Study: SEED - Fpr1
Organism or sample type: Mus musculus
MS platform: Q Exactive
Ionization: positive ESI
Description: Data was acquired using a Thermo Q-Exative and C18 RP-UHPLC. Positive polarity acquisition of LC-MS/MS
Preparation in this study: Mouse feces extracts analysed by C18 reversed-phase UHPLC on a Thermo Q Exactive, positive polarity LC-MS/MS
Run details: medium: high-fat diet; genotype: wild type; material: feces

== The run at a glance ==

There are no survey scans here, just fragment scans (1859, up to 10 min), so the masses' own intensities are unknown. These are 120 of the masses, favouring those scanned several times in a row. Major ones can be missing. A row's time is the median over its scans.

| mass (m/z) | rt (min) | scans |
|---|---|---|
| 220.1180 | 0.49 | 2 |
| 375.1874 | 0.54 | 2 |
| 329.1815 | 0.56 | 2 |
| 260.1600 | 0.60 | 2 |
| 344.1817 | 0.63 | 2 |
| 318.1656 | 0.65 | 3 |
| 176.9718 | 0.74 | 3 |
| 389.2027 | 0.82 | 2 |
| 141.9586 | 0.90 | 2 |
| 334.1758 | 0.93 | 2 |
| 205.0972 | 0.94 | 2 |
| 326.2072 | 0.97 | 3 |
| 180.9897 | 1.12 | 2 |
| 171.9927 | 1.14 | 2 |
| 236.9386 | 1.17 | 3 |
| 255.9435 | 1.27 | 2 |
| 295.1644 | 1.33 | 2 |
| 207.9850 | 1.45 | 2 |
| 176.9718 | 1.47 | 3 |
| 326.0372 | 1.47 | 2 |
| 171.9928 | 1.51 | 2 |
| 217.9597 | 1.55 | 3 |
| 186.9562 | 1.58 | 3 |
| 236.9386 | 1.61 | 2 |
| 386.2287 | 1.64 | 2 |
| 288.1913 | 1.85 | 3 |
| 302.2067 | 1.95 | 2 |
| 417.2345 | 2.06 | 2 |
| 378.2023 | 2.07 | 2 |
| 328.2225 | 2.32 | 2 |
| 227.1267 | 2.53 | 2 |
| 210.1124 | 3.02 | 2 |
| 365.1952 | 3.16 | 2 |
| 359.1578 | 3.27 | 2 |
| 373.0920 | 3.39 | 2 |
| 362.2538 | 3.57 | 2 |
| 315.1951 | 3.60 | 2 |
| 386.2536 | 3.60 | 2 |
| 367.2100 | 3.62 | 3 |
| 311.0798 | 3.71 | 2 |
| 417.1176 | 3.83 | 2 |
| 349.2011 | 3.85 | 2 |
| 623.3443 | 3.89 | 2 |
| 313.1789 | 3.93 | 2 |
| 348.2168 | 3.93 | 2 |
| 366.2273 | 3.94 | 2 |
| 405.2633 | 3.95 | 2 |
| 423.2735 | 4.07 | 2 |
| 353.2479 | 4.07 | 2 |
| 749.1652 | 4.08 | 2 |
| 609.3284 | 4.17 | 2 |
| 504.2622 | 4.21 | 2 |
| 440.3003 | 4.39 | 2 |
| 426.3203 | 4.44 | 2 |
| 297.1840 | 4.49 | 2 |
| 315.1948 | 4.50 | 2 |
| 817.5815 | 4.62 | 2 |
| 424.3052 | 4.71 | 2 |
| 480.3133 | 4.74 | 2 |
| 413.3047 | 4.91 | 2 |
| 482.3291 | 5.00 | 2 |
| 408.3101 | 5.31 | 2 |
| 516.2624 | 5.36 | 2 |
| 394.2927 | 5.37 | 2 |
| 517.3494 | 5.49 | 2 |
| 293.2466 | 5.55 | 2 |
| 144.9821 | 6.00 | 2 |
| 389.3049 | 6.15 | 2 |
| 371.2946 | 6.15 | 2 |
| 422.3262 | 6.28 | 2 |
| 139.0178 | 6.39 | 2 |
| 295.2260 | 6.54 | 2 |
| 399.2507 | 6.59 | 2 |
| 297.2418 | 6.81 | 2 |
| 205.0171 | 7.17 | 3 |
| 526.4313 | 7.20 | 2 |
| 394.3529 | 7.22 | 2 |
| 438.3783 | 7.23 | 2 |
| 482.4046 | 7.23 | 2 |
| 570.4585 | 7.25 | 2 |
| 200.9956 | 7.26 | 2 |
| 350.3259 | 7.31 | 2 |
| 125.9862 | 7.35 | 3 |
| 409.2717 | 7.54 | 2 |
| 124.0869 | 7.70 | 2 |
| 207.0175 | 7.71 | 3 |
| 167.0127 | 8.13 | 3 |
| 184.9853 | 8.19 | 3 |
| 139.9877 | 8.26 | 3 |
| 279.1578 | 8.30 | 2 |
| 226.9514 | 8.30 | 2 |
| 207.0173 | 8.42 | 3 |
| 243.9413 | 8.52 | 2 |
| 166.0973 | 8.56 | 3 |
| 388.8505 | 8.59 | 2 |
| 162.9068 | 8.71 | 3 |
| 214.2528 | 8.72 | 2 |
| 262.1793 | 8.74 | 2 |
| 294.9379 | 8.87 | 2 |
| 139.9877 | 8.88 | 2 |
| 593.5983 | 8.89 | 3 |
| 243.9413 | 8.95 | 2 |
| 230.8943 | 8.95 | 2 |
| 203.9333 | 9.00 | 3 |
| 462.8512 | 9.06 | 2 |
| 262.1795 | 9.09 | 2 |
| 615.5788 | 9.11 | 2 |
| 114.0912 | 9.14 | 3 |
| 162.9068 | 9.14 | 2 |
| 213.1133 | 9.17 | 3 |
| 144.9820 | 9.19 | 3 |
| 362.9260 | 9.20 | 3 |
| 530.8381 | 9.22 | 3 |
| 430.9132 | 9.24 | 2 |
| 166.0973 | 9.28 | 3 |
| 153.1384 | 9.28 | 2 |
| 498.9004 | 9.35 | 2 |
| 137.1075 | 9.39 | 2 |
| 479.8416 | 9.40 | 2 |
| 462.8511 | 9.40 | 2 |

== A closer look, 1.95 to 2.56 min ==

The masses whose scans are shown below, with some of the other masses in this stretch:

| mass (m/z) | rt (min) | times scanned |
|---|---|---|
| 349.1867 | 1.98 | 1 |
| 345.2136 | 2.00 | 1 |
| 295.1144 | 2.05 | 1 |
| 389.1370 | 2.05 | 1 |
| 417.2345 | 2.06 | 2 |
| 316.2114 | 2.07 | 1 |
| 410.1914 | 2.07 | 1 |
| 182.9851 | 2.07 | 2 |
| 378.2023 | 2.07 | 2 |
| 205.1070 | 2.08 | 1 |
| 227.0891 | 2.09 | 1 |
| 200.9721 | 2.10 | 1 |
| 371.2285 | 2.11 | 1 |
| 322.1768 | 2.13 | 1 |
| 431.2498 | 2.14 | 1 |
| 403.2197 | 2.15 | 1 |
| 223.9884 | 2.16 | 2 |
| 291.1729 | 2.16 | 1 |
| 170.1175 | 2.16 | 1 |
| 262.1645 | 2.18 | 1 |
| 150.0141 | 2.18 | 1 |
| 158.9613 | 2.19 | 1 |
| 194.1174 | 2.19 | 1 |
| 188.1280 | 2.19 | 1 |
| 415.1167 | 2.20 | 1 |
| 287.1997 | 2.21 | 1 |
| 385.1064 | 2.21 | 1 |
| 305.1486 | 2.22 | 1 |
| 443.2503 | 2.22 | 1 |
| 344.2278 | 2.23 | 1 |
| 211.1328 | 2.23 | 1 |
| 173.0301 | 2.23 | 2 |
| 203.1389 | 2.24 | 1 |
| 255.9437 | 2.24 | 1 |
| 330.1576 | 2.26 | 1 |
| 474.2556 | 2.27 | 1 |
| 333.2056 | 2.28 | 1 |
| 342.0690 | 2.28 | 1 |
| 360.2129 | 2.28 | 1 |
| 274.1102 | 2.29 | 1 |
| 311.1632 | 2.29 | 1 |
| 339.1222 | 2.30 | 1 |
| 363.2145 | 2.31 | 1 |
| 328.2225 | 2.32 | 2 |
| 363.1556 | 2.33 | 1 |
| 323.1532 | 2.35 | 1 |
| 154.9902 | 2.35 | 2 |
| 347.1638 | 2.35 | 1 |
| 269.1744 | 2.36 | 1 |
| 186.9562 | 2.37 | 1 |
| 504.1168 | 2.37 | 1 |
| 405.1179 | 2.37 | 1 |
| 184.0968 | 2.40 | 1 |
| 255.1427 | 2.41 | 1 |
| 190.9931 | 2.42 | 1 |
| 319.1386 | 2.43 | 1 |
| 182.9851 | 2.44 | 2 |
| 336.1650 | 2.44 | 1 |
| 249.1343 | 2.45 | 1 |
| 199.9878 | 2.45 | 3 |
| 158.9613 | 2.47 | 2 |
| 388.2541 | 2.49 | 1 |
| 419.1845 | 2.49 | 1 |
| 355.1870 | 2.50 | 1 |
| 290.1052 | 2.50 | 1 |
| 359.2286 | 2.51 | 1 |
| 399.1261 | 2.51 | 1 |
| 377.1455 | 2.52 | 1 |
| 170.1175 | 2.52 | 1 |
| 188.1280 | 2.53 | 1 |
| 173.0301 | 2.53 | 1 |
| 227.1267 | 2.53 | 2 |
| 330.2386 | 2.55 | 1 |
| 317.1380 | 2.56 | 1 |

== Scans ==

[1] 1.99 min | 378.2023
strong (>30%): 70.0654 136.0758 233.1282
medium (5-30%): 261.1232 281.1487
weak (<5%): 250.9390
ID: [M+H]+ of C19H27N3O5; a weak lead is Pro-Tyr-Val, CC(C)C(NC(=O)C(Cc1ccc(O)cc1)NC(=O)C1CCCN1)C(=O)O or something close to it.

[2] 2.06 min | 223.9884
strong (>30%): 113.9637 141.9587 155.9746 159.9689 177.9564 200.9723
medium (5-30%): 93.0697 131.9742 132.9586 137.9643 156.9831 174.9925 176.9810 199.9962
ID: Reads as inorganic or metal-containing ion.

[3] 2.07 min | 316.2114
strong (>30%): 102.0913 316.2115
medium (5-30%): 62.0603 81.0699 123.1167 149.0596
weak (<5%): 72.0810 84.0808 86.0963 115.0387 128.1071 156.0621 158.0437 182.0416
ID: Peaks explained: 149.0596 C9H9O2+, 123.1167 C9H15+, 102.0913 C5H12NO+, 86.0963 C5H12N+, 81.0699 C6H9+, 62.0603 C2H8NO+. Likely formula C16H29NO5 ([M+H]+, ion C16H30NO5+).
Candidates for C16H29NO5 [M+H]+, with the chance of each: COC(=O)CCC(=O)OCCN1C(C)(C)CC(O)CC1(C)C, p=0.11; CC1(C)CC(OC(=O)CCCC(=O)O)CC(C)(C)N1CCO (in silico), p=0.03; COC(=O)CCC(=O)OC1CC(C)(C)N(CCO)C(C)(C)C1 (in silico), p=0.03; none of these, p=0.83

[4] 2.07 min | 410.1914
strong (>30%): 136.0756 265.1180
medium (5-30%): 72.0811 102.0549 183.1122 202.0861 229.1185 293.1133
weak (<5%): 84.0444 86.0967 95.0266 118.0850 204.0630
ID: Likely formula C19H27N3O7 ([M+H]+, ion C19H28N3O7+).
Candidates for C19H27N3O7 [M+H]+, with the chance of each: Tyr-Glu-Val, CC(C)C(NC(=O)C(CCC(=O)O)NC(=O)C(N)Cc1ccc(O)cc1)C(=O)O, p=0.14; Glu-Tyr-Val, CC(C)C(NC(=O)C(Cc1ccc(O)cc1)NC(=O)C(N)CCC(=O)O)C(=O)O, p=0.05; none of these, p=0.81

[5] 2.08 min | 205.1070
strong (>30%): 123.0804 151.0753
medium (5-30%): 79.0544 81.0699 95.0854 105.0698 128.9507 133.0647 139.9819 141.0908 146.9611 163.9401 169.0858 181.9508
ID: Likely formula C9H16O5 ([M+H]+, ion C9H17O5+).
Candidates for C9H16O5 [M+H]+, with the chance of each: 4-hydroxynonanedioic acid, O=C(O)CCCCC(O)CCC(=O)O, p=0.07; 3-hydroxynonanedioic acid, O=C(O)CCCCCC(O)CC(=O)O (in silico), p=0.04; none of these, p=0.89

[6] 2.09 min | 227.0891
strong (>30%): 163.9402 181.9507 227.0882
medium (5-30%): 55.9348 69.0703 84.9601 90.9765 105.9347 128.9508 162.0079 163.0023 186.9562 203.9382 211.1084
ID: Elutes with scan 5, and together they fit one molecule, C9H16O5, as [M+H]+ there and [M+Na]+ here. Without that clue: Reads as inorganic or metal-containing ion. A better scan would help confirm this.

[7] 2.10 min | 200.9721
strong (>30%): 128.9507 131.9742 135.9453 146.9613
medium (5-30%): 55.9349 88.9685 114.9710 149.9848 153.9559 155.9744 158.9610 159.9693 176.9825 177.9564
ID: Likely iron adduct ion: FeC5H7NO4+.

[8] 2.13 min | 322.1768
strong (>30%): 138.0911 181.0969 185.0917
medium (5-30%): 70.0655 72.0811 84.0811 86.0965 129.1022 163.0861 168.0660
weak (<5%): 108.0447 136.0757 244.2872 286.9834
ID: Fragments with one fitting formula: 168.0660 C8H10NO3+, 129.1022 C6H13N2O+, 86.0965 C5H12N+, 72.0811 C4H10N+, 70.0655 C4H8N+. Formula candidates: C16H24N3O4+, score 0.22. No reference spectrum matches.

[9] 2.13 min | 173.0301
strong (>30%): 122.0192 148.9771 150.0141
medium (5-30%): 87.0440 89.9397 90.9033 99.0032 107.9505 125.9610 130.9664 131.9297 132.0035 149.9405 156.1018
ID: Reads as inorganic or metal-containing ion.

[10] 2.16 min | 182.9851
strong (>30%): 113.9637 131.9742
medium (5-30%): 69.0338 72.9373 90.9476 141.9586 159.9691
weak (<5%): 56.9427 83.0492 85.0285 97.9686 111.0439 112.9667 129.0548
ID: Reads as inorganic or metal-containing ion.

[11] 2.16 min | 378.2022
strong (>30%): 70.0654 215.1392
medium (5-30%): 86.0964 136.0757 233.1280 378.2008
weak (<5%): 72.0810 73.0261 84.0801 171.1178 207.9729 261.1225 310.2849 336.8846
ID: [M+H]+ of C19H27N3O5; a weak lead is Tyr-Pro-Val, CC(C)C(NC(=O)C1CCCN1C(=O)C(N)Cc1ccc(O)cc1)C(=O)O or something close to it.

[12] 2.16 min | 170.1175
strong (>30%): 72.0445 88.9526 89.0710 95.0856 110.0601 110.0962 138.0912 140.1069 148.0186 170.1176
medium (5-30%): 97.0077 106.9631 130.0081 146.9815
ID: Losses from the precursor: CH2O to 140.1069, CH4O to 138.0912, C2H4O2 to 110.0962, C2H5NO2 to 95.0856. Fragment formulas: 140.1069 C8H14NO+, 138.0912 C8H12NO+, 110.0601 C6H8NO+, 95.0856 C7H11+. Ion formula probably C9H16NO2+.

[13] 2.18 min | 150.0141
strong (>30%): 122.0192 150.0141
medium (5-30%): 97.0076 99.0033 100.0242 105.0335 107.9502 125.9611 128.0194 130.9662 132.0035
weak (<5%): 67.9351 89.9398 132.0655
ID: Losses from the precursor: H2O to 132.0035, CO to 122.0192. No formula scored well. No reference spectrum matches.

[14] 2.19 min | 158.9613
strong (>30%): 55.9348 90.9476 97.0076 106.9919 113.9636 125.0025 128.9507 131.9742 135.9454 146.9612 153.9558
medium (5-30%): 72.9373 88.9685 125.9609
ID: Reads as salt cluster ion.

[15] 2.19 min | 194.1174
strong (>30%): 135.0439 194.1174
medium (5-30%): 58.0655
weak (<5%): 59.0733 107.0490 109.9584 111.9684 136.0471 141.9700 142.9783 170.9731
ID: Losses from the precursor: C3H9N to 135.0439. Peaks explained: 135.0439 C8H7O2+, 58.0655 C3H8N+. [M]+ of C11H16NO2; best candidate, uncertain: (4-carboxyphenyl)methyl-trimethylazanium, C[N+](C)(C)Cc1ccc(C(=O)O)cc1.
Candidates for C11H16NO2 [M]+, with the chance of each: (4-carboxyphenyl)methyl-trimethylazanium, C[N+](C)(C)Cc1ccc(C(=O)O)cc1, p=0.58; (3-carboxyphenyl)methyl-trimethylazanium, C[N+](C)(C)Cc1cccc(C(=O)O)c1, p=0.06; none of these, p=0.36

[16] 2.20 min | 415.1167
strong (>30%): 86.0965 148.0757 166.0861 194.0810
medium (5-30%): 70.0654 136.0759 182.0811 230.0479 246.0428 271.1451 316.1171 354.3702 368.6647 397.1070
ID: Formula candidates: C17H23N2O8S+, score 0.72. The first would be C17H22N2O8S as [M+H]+. If C17H23N2O8S+: assigned ions: 194.0810 C10H12NO3+, 166.0861 C9H12NO2+. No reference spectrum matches.

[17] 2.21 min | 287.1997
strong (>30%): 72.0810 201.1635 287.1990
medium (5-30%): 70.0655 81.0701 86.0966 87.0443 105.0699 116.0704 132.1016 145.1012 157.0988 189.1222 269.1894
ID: Losses from the precursor: H2O to 269.1894. Fragments with one fitting formula: 105.0699 C8H9+, 86.0966 C5H12N+, 81.0701 C6H9+, 72.0810 C4H10N+, 70.0655 C4H8N+. No formula scored well. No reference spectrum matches.

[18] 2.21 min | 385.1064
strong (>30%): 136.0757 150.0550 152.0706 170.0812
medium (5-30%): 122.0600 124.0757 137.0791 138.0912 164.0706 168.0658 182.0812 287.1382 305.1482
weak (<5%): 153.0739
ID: Formula candidates: C16H21N2O7S+, score 0.84. The first would be C16H20N2O7S as [M+H]+. If C16H21N2O7S+: peaks explained: 170.0812 C8H12NO3+, 152.0706 C8H10NO2+, 150.0550 C8H8NO2+, 136.0757 C8H10NO+. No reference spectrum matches.

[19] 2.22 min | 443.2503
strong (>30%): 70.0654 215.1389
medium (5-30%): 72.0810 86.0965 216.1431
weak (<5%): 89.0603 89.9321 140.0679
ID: Likely formula C20H34N4O7 ([M+H]+, ion C20H35N4O7+).

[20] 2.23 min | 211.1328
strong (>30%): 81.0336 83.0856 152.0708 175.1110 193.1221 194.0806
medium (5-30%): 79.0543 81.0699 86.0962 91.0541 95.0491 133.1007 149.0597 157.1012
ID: Losses from the precursor: H2O to 193.1221, 2 H2O to 175.1110, 3 H2O to 157.1012. Fragments with one fitting formula: 152.0708 C8H10NO2+, 133.1007 C10H13+, 95.0491 C6H7O+, 83.0856 C6H11+, 81.0336 C5H5O+. No formula scored well. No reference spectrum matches.

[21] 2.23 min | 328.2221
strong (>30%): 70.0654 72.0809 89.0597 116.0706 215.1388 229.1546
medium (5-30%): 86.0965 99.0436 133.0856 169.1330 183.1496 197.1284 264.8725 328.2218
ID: Likely formula C16H29N3O4 ([M+H]+, ion C16H30N3O4+).
Candidates for C16H29N3O4 [M+H]+, with the chance of each: Diprotin B, CC(C)CC(NC(=O)C1CCCN1C(=O)C(N)C(C)C)C(=O)O, p=0.18; CCC(C)C(NC(=O)C1CCCN1C(=O)C(N)C(C)C)C(=O)O, p=0.12; Ile-Pro-Val, CCC(C)C(N)C(=O)N1CCCC1C(=O)NC(C(=O)O)C(C)C, p=0.11; Leu-Pro-Val, CC(C)CC(N)C(=O)N1CCCC1C(=O)NC(C(=O)O)C(C)C, p=0.04; none of these, p=0.55

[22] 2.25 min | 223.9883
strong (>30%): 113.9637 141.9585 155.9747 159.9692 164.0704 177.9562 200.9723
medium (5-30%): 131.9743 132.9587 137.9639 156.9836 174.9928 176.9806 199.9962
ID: Reads as inorganic or metal-containing ion.

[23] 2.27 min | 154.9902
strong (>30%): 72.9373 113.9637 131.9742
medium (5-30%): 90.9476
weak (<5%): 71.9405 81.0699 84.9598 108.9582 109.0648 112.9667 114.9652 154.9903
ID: Reads as inorganic or metal-containing ion.

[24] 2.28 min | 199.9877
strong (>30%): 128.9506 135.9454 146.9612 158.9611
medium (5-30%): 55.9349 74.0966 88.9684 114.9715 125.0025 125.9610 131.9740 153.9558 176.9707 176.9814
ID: Reads as inorganic or metal-containing ion.

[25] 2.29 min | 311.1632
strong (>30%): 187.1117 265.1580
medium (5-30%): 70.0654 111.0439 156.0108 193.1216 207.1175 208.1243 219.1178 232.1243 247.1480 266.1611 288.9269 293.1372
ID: Formula only (level 4): ion C20H23O3+; adduct uncertain.

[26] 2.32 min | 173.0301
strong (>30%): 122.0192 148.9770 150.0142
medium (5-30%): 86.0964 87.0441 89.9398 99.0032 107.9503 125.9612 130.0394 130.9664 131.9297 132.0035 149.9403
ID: Reads as inorganic or metal-containing ion. A better scan would help confirm this.

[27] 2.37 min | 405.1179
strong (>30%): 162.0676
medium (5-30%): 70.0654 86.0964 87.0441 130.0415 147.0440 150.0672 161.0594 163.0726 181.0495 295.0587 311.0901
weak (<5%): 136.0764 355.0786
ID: Fragments with one fitting formula: 87.0441 C4H7O2+, 86.0964 C5H12N+, 70.0654 C4H8N+. No formula scored well. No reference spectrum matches.

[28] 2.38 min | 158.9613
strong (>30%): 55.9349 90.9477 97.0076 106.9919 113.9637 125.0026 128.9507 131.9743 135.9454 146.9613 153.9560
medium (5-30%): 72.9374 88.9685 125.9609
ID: Reads as salt cluster ion.

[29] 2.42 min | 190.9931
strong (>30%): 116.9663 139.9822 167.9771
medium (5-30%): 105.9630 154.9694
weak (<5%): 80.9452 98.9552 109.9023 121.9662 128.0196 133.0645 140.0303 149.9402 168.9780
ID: Reads as inorganic or metal-containing ion.

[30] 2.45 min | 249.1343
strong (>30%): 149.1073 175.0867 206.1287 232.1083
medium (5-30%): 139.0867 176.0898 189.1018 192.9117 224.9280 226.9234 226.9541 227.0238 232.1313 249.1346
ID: Ion formula probably C12H17N4O2+.

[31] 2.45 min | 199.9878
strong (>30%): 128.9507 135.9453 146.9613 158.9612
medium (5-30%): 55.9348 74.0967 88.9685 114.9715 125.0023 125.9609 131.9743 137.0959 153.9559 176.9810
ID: Reads as inorganic or metal-containing ion.

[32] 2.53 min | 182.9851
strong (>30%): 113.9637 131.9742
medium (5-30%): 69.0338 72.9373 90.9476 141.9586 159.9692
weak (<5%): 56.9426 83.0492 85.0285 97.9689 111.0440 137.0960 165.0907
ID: Reads as inorganic or metal-containing ion.

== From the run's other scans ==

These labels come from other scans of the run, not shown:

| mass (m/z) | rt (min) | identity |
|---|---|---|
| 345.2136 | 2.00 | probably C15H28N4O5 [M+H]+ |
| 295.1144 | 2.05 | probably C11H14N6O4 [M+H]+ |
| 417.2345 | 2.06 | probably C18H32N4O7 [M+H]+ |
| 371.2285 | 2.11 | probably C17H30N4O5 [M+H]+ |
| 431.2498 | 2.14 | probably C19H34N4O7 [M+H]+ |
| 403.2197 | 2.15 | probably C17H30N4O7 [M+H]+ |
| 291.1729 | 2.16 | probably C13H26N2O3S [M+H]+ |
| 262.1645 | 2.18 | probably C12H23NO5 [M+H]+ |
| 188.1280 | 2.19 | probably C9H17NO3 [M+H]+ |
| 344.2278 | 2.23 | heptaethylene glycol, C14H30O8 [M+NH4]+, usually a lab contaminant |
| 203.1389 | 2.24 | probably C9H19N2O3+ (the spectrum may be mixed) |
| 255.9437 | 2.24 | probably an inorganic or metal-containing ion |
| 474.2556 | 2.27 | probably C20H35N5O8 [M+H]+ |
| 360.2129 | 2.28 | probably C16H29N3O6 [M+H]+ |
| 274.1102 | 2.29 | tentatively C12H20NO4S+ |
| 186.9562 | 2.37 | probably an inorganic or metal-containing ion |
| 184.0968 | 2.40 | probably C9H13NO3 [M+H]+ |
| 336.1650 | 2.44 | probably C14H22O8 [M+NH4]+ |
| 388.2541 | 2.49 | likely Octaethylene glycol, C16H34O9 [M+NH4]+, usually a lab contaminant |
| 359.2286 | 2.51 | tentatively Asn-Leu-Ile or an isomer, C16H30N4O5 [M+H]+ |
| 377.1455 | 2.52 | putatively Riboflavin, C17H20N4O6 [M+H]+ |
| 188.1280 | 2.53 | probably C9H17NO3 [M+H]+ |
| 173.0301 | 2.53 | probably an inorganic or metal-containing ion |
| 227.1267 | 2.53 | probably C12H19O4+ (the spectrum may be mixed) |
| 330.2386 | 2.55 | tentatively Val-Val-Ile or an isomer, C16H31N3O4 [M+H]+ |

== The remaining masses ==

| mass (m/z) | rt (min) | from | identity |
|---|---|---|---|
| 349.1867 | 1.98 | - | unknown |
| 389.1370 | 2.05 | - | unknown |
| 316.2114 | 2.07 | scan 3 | probably C16H29NO5 [M+H]+ |
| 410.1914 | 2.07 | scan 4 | probably C19H27N3O7 [M+H]+ |
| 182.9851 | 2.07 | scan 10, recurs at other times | probably an inorganic or metal-containing ion (perhaps background, or a peak's tail) |
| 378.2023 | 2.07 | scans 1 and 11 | tentatively Pro-Tyr-Val or an isomer, C19H27N3O5 [M+H]+ |
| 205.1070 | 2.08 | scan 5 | probably C9H16O5 [M+H]+ |
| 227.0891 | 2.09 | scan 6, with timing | probably [M+Na]+ of the molecule that gives 205.1070 (C9H16O5) |
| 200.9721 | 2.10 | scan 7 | probably an iron adduct ion |
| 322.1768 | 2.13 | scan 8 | unknown |
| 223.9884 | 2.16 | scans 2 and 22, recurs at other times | probably an inorganic or metal-containing ion (perhaps background, or a peak's tail) |
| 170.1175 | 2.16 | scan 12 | tentatively C9H16NO2+ |
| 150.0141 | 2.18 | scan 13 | unknown |
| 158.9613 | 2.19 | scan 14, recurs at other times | probably a salt cluster ion (perhaps background, or a peak's tail) |
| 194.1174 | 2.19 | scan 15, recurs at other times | tentatively (4-carboxyphenyl)methyl-trimethylazanium, C11H16NO2 [M]+, usually a lab contaminant (perhaps background, or a peak's tail) |
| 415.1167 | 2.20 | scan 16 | unknown |
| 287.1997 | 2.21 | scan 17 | unknown |
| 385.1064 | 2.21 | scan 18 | unknown |
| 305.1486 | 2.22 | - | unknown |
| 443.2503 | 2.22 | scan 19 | probably C20H34N4O7 [M+H]+ |
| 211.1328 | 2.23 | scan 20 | unknown |
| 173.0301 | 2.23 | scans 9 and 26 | probably an inorganic or metal-containing ion |
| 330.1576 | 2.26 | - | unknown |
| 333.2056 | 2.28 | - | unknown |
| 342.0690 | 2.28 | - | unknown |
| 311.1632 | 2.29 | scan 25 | C20H23O3+ |
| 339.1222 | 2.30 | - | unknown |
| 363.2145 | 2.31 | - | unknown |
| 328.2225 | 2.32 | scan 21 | probably C16H29N3O4 [M+H]+ |
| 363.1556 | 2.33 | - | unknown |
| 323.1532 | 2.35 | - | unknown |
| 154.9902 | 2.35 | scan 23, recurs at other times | probably an inorganic or metal-containing ion (perhaps background, or a peak's tail) |
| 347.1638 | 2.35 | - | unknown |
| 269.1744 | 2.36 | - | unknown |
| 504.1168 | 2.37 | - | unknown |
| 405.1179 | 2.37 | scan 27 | unknown |
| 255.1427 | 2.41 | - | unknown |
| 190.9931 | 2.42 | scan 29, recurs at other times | probably an inorganic or metal-containing ion (perhaps background, or a peak's tail) |
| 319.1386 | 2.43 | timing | probably [M+H]+ of the molecule that gives 336.1650 (C14H22O8) |
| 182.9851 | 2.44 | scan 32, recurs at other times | probably an inorganic or metal-containing ion (perhaps background, or a peak's tail) |
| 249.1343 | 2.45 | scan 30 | tentatively C12H17N4O2+ |
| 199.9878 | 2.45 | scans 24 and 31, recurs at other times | probably an inorganic or metal-containing ion (perhaps background, or a peak's tail) |
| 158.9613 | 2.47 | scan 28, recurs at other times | probably a salt cluster ion (perhaps background, or a peak's tail) |
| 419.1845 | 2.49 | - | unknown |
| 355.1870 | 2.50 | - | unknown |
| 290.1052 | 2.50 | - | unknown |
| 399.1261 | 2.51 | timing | probably [M+Na]+ of the molecule that gives 377.1455 (putatively Riboflavin) |
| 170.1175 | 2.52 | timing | probably [M+H-H2O]+ of the molecule that gives 188.1280 (C9H17NO3) |
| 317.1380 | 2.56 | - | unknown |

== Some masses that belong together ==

- At 2.08 min, 2 masses probably come from one molecule, C9H16O5: 205.1070 [M+H]+ and 227.0891 [M+Na]+.
- At 2.44 min, 2 masses probably come from one molecule, C14H22O8: 336.1650 [M+NH4]+ and 319.1386 [M+H]+.
- At 2.52 min, 2 masses probably come from one molecule, putatively Riboflavin (C17H20N4O6): 377.1455 [M+H]+ and 399.1261 [M+Na]+.
- At 2.53 min, 2 masses probably come from one molecule, C9H17NO3: 188.1280 [M+H]+ and 170.1175 [M+H-H2O]+.